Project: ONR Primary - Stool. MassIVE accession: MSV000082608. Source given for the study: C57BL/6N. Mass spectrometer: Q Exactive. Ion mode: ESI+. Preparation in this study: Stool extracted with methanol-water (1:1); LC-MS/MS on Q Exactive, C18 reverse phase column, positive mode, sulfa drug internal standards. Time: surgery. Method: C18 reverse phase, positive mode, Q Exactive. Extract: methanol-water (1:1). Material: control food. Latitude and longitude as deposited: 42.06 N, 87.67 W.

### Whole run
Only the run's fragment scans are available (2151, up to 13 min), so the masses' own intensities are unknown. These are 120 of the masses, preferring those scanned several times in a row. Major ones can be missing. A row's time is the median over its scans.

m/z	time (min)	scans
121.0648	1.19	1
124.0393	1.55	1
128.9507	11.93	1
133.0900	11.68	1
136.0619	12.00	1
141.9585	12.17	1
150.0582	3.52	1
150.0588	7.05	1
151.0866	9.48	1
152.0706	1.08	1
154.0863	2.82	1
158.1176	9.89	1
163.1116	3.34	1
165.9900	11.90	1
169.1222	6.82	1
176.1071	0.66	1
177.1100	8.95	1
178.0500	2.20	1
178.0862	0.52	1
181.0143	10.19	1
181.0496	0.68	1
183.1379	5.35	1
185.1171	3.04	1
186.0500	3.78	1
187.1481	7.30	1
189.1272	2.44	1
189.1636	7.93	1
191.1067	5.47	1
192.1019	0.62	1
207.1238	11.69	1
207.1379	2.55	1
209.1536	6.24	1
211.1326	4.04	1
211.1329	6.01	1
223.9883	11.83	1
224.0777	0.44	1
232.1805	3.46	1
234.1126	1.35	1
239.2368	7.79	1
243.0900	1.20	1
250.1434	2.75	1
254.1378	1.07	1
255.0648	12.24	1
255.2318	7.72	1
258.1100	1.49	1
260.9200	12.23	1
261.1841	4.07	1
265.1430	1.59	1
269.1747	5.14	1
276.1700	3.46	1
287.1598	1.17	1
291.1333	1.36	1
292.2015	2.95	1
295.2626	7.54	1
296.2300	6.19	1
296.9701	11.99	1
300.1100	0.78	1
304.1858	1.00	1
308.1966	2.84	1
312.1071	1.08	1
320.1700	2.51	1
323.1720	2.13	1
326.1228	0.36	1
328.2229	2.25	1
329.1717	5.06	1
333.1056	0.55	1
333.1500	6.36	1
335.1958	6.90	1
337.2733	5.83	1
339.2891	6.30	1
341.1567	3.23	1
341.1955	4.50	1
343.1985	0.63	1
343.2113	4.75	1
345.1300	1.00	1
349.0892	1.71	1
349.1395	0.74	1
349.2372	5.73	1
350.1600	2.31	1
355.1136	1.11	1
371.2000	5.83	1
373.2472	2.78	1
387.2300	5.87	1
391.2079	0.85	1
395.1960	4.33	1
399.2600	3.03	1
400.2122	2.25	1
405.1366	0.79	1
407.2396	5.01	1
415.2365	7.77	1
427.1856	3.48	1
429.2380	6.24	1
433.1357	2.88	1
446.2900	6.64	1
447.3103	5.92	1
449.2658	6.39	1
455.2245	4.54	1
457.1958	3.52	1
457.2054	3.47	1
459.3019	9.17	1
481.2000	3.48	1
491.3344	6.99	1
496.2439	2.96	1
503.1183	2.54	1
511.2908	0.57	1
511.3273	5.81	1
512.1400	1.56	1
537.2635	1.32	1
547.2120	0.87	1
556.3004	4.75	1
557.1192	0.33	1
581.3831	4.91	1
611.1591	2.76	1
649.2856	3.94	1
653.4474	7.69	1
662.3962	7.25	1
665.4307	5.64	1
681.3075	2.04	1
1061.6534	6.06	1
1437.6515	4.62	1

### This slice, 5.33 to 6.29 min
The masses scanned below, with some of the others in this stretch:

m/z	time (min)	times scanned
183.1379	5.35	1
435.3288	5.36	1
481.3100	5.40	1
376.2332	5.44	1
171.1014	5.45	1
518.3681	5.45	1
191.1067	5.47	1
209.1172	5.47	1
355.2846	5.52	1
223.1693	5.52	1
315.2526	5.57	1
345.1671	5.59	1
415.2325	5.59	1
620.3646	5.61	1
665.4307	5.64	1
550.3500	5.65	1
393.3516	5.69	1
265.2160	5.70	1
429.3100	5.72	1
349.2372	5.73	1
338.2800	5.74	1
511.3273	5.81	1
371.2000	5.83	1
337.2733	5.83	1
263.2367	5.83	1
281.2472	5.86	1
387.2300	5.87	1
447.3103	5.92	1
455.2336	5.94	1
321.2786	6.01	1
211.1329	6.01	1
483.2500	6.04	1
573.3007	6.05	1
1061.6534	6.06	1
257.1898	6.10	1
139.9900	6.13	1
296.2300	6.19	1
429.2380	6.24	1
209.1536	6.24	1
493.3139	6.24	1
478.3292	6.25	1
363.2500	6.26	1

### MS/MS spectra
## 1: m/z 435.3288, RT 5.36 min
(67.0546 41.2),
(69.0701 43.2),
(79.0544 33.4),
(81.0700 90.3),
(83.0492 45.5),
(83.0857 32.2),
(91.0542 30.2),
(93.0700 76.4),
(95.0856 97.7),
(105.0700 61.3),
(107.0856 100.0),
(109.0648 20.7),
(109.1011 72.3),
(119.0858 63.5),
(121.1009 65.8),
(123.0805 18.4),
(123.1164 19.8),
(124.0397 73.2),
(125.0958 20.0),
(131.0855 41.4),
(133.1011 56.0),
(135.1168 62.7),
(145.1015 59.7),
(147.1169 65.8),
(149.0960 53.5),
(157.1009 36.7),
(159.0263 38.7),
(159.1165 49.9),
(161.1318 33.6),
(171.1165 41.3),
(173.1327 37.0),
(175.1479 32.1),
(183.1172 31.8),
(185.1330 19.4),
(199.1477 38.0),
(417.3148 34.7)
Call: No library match. Tentative formulas, best first: C27H47O2S+ 0.18. By mass alone: 173.1327 C13H17+, 171.1165 C13H15+, 159.1165 C12H15+, 157.1009 C12H13+, 149.0960 C10H13O+, 147.1169 C11H15+, 145.1015 C11H13+, 135.1168 C10H15+, 133.1011 C10H13+, 131.0855 C10H11+, 125.0958 C8H13O+, 124.0397 C6H6NO2+, 123.1164 C9H15+, 123.0805 C8H11O+, 121.1009 C9H13+, 119.0858 C9H11+, 109.1011 C8H13+, 109.0648 C7H9O+, 107.0856 C8H11+, 105.0700 C8H9+, 95.0856 C7H11+, 93.0700 C7H9+, 91.0542 C7H7+, 83.0857 C6H11+, 83.0492 C5H7O+, 81.0700 C6H9+, 79.0544 C6H7+, 69.0701 C5H9+, 67.0546 C5H7+. Possible markers: 91.0542 (benzyl or tropylium).

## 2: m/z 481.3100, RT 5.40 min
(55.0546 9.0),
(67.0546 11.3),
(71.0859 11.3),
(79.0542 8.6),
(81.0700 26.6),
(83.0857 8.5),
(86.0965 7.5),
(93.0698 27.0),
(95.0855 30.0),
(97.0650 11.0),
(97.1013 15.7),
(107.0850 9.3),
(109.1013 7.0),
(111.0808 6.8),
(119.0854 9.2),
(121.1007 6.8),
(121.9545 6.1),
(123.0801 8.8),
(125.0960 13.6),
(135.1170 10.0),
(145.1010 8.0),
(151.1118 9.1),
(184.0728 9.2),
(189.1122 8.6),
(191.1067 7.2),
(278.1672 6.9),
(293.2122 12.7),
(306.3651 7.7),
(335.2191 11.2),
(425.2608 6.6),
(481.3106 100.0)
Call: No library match. Tentative formulas, best first: C26H45N2O4S+ 0.12. By mass alone: 151.1118 C10H15O+, 145.1010 C11H13+, 135.1170 C10H15+, 125.0960 C8H13O+, 123.0801 C8H11O+, 121.1007 C9H13+, 119.0854 C9H11+, 111.0808 C7H11O+, 109.1013 C8H13+, 107.0850 C8H11+, 97.1013 C7H13+, 97.0650 C6H9O+, 95.0855 C7H11+, 93.0698 C7H9+, 86.0965 C5H12N+, 83.0857 C6H11+, 81.0700 C6H9+, 79.0542 C6H7+, 71.0859 C5H11+, 67.0546 C5H7+, 55.0546 C4H7+.

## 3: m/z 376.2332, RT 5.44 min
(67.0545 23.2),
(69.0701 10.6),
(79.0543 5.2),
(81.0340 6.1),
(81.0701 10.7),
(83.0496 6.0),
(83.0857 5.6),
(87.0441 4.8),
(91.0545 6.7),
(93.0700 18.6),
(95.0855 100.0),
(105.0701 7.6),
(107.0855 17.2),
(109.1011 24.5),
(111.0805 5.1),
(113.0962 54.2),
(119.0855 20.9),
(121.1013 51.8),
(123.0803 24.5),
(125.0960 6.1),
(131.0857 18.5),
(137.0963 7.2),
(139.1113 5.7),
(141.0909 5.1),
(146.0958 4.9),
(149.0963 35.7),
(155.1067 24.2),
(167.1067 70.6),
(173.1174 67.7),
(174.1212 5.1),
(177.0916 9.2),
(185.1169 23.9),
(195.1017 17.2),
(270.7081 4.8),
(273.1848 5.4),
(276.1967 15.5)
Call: Ion formula probably C18H34NO7+. Confidence 0.82.
Peak assignments:
  m/z 67.0545 C5H7+
  m/z 69.0701 C5H9+
  m/z 79.0543 C6H7+
  m/z 81.0340 C5H5O+
  m/z 81.0701 C6H9+
  m/z 83.0496 C5H7O+
  m/z 83.0857 C6H11+
  m/z 87.0441 C4H7O2+
  m/z 91.0545 C7H7+
  m/z 93.0700 C7H9+
  m/z 95.0855 C7H11+
  m/z 105.0701 C8H9+
  m/z 107.0855 C8H11+
  m/z 109.1011 C8H13+
  m/z 111.0805 C7H11O+
  m/z 113.0962 C7H13O+
  m/z 119.0855 C9H11+
  m/z 121.1013 C9H13+
  m/z 123.0803 C8H11O+
  m/z 125.0960 C8H13O+
  m/z 131.0857 C10H11+
  m/z 137.0963 C9H13O+
  m/z 139.1113 C9H15O+
  m/z 141.0909 C8H13O2+
  m/z 149.0963 C10H13O+
  m/z 155.1067 C9H15O2+
  m/z 167.1067 C10H15O2+
  m/z 173.1174 C9H17O3+
  m/z 177.0916 C11H13O2+
  m/z 185.1169 C10H17O3+
  m/z 195.1017 C11H15O3+
  m/z 276.1967 C17H26NO2+

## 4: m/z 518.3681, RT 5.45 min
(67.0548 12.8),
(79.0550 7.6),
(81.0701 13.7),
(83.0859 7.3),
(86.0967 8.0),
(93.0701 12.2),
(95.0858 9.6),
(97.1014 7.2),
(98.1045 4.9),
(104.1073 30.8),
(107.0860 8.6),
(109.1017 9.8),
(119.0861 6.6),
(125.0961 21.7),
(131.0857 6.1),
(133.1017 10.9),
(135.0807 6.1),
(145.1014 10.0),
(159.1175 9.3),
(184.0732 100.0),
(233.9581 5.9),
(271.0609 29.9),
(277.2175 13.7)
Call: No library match. No formula scored well. By mass alone: 145.1014 C11H13+, 135.0807 C9H11O+, 133.1017 C10H13+, 131.0857 C10H11+, 125.0961 C8H13O+, 119.0861 C9H11+, 109.1017 C8H13+, 107.0860 C8H11+, 104.1073 C5H14NO+, 97.1014 C7H13+, 95.0858 C7H11+, 93.0701 C7H9+, 86.0967 C5H12N+, 83.0859 C6H11+, 81.0701 C6H9+, 67.0548 C5H7+. Possible markers: 104.1073 (choline).

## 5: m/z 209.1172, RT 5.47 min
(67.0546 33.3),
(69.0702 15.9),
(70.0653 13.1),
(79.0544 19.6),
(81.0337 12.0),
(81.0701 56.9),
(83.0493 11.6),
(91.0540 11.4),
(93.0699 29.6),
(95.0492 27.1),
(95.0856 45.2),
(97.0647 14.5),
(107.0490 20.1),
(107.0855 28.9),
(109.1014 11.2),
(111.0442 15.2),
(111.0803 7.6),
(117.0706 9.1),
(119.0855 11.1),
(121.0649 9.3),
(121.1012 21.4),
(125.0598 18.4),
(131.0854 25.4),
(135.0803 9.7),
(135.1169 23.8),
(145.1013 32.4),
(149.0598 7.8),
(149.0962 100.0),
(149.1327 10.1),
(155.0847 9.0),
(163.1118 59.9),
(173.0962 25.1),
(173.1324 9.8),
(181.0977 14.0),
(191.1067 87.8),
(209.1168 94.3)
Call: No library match. No formula scored well. Mass differences fit H2O to 191.1067, CH2O2 to 163.1118, C2H4O2 to 149.0962, CH2O2 + H2O to 145.1013. By mass alone: 163.1118 C11H15O+, 149.1327 C11H17+, 149.0962 C10H13O+, 145.1013 C11H13+, 135.1169 C10H15+, 135.0803 C9H11O+, 131.0854 C10H11+, 125.0598 C7H9O2+, 121.1012 C9H13+, 121.0649 C8H9O+, 119.0855 C9H11+, 111.0803 C7H11O+, 111.0442 C6H7O2+, 109.1014 C8H13+, 107.0855 C8H11+, 107.0490 C7H7O+, 97.0647 C6H9O+, 95.0856 C7H11+, 95.0492 C6H7O+, 93.0699 C7H9+, 91.0540 C7H7+, 83.0493 C5H7O+, 81.0701 C6H9+, 81.0337 C5H5O+, 79.0544 C6H7+, 70.0653 C4H8N+, 69.0702 C5H9+, 67.0546 C5H7+.

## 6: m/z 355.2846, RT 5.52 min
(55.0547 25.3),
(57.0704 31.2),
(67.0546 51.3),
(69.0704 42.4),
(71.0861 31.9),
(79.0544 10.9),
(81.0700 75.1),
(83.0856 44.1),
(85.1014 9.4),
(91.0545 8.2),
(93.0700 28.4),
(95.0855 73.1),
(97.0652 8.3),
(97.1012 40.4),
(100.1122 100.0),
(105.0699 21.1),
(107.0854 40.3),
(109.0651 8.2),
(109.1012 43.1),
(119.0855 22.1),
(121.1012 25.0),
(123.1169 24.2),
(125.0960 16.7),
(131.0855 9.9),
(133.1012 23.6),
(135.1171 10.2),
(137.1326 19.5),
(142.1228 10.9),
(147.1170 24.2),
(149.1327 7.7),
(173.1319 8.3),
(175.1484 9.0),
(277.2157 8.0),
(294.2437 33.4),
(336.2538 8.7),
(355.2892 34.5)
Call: Ion formula C21H39O4+; adduct and structure open. Confidence 1.00.
Peak assignments:
  m/z 55.0547 C4H7+
  m/z 57.0704 C4H9+
  m/z 67.0546 C5H7+
  m/z 69.0704 C5H9+
  m/z 71.0861 C5H11+
  m/z 79.0544 C6H7+
  m/z 81.0700 C6H9+
  m/z 83.0856 C6H11+
  m/z 85.1014 C6H13+
  m/z 91.0545 C7H7+
  m/z 93.0700 C7H9+
  m/z 95.0855 C7H11+
  m/z 97.0652 C6H9O+
  m/z 97.1012 C7H13+
  m/z 105.0699 C8H9+
  m/z 107.0854 C8H11+
  m/z 109.0651 C7H9O+
  m/z 109.1012 C8H13+
  m/z 119.0855 C9H11+
  m/z 121.1012 C9H13+
  m/z 123.1169 C9H15+
  m/z 125.0960 C8H13O+
  m/z 131.0855 C10H11+
  m/z 133.1012 C10H13+
  m/z 135.1171 C10H15+
  m/z 137.1326 C10H17+
  m/z 147.1170 C11H15+
  m/z 149.1327 C11H17+
  m/z 173.1319 C13H17+
  m/z 175.1484 C13H19+
  m/z 277.2157 C18H29O2+

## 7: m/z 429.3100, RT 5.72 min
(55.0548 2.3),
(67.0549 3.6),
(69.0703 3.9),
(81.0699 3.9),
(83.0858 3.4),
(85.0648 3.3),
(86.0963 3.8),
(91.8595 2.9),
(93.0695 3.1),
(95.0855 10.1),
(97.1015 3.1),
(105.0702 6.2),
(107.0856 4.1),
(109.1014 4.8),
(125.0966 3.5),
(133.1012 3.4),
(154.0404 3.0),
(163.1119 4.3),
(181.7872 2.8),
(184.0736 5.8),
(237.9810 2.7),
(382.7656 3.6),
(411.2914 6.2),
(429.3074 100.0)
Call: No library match. No formula scored well. By mass alone: 163.1119 C11H15O+, 133.1012 C10H13+, 125.0966 C8H13O+, 109.1014 C8H13+, 107.0856 C8H11+, 105.0702 C8H9+, 97.1015 C7H13+, 95.0855 C7H11+, 93.0695 C7H9+, 86.0963 C5H12N+, 85.0648 C5H9O+, 83.0858 C6H11+, 81.0699 C6H9+, 69.0703 C5H9+, 55.0548 C4H7+.

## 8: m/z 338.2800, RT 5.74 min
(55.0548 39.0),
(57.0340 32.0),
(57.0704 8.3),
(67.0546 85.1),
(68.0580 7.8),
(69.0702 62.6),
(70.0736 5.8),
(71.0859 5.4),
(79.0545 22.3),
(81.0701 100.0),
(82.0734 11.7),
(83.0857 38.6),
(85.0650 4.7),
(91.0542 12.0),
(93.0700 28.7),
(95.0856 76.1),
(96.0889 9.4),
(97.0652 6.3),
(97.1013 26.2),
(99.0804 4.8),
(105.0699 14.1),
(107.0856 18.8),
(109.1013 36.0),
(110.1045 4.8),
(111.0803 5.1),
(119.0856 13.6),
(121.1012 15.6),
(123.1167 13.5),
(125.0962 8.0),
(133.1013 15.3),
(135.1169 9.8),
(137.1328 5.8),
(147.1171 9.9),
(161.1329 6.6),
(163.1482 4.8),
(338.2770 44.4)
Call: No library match. No formula scored well. By mass alone: 161.1329 C12H17+, 147.1171 C11H15+, 137.1328 C10H17+, 135.1169 C10H15+, 133.1013 C10H13+, 125.0962 C8H13O+, 123.1167 C9H15+, 121.1012 C9H13+, 119.0856 C9H11+, 111.0803 C7H11O+, 109.1013 C8H13+, 107.0856 C8H11+, 105.0699 C8H9+, 97.1013 C7H13+, 97.0652 C6H9O+, 95.0856 C7H11+, 93.0700 C7H9+, 91.0542 C7H7+, 83.0857 C6H11+, 81.0701 C6H9+, 79.0545 C6H7+, 71.0859 C5H11+, 69.0702 C5H9+, 67.0546 C5H7+, 57.0704 C4H9+, 57.0340 C3H5O+, 55.0548 C4H7+.

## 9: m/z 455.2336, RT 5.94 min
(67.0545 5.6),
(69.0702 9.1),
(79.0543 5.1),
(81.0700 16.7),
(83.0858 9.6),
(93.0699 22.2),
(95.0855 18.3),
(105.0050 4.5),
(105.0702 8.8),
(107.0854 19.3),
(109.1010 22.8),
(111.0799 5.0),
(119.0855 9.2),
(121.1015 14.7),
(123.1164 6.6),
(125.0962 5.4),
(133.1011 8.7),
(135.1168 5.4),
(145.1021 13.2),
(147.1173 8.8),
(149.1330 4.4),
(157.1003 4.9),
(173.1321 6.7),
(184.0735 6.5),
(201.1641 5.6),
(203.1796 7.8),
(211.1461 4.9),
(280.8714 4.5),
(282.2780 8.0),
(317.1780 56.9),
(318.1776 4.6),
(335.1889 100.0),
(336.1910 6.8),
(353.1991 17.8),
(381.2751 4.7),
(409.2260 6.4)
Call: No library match. Tentative formulas, best first: C29H31N2O3+ 0.36. By mass alone: 173.1321 C13H17+, 147.1173 C11H15+, 135.1168 C10H15+, 133.1011 C10H13+, 125.0962 C8H13O+, 123.1164 C9H15+, 121.1015 C9H13+, 119.0855 C9H11+, 109.1010 C8H13+, 107.0854 C8H11+, 105.0702 C8H9+, 95.0855 C7H11+, 93.0699 C7H9+, 83.0858 C6H11+, 81.0700 C6H9+, 79.0543 C6H7+, 69.0702 C5H9+, 67.0545 C5H7+.

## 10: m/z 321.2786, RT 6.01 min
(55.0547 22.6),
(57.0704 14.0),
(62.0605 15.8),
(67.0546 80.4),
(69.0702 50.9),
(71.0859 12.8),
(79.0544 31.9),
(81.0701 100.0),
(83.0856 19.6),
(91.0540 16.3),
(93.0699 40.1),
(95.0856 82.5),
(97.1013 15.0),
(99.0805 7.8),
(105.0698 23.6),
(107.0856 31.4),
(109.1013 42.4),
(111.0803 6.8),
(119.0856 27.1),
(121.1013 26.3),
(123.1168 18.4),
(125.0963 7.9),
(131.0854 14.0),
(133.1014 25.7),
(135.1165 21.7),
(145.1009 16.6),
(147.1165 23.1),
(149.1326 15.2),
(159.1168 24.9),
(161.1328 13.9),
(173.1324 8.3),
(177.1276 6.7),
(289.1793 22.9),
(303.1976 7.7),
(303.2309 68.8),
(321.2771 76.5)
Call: A weak lead: FA 20:2;O methyl ester, C21H38O3, [M+H-H2O]+. Confidence 0.80.
Peak assignments:
  m/z 55.0547 C4H7+
  m/z 57.0704 C4H9+
  m/z 67.0546 C5H7+
  m/z 69.0702 C5H9+
  m/z 71.0859 C5H11+
  m/z 79.0544 C6H7+
  m/z 81.0701 C6H9+
  m/z 83.0856 C6H11+
  m/z 91.0540 C7H7+
  m/z 93.0699 C7H9+
  m/z 95.0856 C7H11+
  m/z 97.1013 C7H13+
  m/z 99.0805 C6H11O+
  m/z 105.0698 C8H9+
  m/z 107.0856 C8H11+
  m/z 109.1013 C8H13+
  m/z 111.0803 C7H11O+
  m/z 119.0856 C9H11+
  m/z 121.1013 C9H13+
  m/z 123.1168 C9H15+
  m/z 125.0963 C8H13O+
  m/z 131.0854 C10H11+
  m/z 133.1014 C10H13+
  m/z 135.1165 C10H15+
  m/z 145.1009 C11H13+
  m/z 147.1165 C11H15+
  m/z 149.1326 C11H17+
  m/z 159.1168 C12H15+
  m/z 161.1328 C12H17+
  m/z 173.1324 C13H17+
  m/z 177.1276 C12H17O+
  m/z 321.2771 precursor

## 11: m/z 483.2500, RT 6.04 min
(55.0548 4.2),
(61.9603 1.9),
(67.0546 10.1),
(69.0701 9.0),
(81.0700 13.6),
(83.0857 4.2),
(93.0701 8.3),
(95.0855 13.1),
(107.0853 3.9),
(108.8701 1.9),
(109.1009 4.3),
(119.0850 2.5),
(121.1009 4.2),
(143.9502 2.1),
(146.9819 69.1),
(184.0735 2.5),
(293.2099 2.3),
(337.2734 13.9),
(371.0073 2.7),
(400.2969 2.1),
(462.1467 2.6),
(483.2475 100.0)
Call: Ion formula probably C23H41NaO7P+. This ion alone may not settle the call. Confidence 0.72.
Peak assignments:
  m/z 55.0548 C4H7+
  m/z 67.0546 C5H7+
  m/z 69.0701 C5H9+
  m/z 81.0700 C6H9+
  m/z 83.0857 C6H11+
  m/z 93.0701 C7H9+
  m/z 95.0855 C7H11+
  m/z 107.0853 C8H11+
  m/z 109.1009 C8H13+
  m/z 121.1009 C9H13+
  m/z 146.9819 C2H5NaO4P+
  m/z 337.2734 C21H37O3+
  m/z 483.2475 precursor

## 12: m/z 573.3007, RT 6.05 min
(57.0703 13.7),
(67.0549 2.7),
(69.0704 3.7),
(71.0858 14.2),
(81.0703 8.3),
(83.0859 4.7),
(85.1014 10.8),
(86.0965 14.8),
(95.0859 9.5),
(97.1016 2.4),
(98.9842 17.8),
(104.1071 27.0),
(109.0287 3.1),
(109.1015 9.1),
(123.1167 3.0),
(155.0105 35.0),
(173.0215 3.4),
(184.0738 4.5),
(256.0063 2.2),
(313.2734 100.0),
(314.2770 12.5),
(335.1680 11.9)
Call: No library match. No formula scored well. By mass alone: 109.1015 C8H13+, 104.1071 C5H14NO+, 95.0859 C7H11+, 86.0965 C5H12N+, 85.1014 C6H13+, 81.0703 C6H9+, 71.0858 C5H11+, 57.0703 C4H9+. Possible markers: 104.1071 (choline).

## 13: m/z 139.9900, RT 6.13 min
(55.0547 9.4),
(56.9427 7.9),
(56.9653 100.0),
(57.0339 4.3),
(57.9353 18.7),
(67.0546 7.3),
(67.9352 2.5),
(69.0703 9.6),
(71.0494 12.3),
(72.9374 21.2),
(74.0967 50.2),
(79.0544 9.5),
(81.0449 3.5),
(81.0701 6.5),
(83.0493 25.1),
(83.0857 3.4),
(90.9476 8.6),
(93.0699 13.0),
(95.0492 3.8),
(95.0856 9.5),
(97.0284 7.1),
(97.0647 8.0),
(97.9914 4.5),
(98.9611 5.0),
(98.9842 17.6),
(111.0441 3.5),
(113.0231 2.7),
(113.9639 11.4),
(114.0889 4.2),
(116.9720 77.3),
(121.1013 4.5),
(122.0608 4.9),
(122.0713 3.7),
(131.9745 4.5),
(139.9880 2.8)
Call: Reads as inorganic or metal-containing ion. Confidence 0.80.

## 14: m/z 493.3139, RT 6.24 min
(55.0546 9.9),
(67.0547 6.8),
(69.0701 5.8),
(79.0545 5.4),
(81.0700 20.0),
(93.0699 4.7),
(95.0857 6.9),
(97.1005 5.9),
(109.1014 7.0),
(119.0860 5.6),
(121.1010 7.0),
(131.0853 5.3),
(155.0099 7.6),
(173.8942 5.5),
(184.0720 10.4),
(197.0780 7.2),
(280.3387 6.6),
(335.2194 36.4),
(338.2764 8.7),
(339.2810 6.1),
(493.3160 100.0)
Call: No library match. No formula scored well. By mass alone: 131.0853 C10H11+, 121.1010 C9H13+, 119.0860 C9H11+, 109.1014 C8H13+, 95.0857 C7H11+, 93.0699 C7H9+, 81.0700 C6H9+, 79.0545 C6H7+, 69.0701 C5H9+, 67.0547 C5H7+, 55.0546 C4H7+.

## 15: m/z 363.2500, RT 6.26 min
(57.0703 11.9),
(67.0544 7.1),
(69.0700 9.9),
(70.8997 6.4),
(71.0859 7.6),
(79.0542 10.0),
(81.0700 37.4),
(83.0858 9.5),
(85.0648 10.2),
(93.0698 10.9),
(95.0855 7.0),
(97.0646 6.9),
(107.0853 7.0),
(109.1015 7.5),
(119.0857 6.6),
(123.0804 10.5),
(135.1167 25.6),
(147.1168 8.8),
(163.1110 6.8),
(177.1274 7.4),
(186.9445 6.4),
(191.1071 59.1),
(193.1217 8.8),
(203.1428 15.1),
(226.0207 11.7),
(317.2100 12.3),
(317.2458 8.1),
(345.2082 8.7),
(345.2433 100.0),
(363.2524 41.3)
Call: Ion formula probably C20H36NaO4+. This ion alone may not settle the call. Confidence 0.85.
Peak assignments:
  m/z 57.0703 C4H9+
  m/z 67.0544 C5H7+
  m/z 69.0700 C5H9+
  m/z 71.0859 C5H11+
  m/z 79.0542 C6H7+
  m/z 81.0700 C6H9+
  m/z 83.0858 C6H11+
  m/z 85.0648 C5H9O+
  m/z 93.0698 C7H9+
  m/z 95.0855 C7H11+
  m/z 97.0646 C6H9O+
  m/z 107.0853 C8H11+
  m/z 109.1015 C8H13+
  m/z 119.0857 C9H11+
  m/z 123.0804 C8H11O+
  m/z 135.1167 C10H15+
  m/z 147.1168 C11H15+
  m/z 163.1110 C11H15O+
  m/z 177.1274 C12H17O+
  m/z 191.1071 C12H15O2+
  m/z 193.1217 C12H17O2+
  m/z 317.2458 C19H34NaO2+ loss of CH2O2
  m/z 363.2524 precursor

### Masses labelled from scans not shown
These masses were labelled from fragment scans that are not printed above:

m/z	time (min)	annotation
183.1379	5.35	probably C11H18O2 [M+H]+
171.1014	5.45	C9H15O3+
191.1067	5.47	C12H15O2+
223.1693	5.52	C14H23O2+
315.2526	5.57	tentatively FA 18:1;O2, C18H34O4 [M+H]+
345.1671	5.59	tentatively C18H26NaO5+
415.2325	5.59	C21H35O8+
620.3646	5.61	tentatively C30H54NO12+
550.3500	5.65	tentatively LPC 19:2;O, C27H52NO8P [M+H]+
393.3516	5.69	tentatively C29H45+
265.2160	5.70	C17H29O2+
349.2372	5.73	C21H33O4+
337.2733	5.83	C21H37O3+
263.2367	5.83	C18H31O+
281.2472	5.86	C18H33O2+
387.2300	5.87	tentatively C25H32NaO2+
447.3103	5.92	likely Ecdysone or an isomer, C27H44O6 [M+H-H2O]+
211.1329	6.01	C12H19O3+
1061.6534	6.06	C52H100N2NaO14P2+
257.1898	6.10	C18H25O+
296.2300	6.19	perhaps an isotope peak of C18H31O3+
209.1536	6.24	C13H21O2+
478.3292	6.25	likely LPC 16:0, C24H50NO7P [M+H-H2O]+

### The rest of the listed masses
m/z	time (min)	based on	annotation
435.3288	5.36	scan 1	no label
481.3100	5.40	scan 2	no label
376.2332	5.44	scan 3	tentatively C18H34NO7+
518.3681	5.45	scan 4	no label
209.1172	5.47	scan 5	no label
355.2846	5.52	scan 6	C21H39O4+
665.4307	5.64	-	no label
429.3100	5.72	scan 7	no label
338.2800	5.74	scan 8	no label
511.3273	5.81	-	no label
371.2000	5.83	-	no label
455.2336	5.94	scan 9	no label
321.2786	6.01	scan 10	tentatively FA 20:2;O methyl ester, C21H38O3 [M+H-H2O]+
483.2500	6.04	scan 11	tentatively C23H41NaO7P+
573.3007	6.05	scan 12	no label
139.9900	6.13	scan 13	probably an inorganic or metal-containing ion
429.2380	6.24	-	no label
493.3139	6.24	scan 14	no label
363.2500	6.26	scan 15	tentatively C20H36NaO4+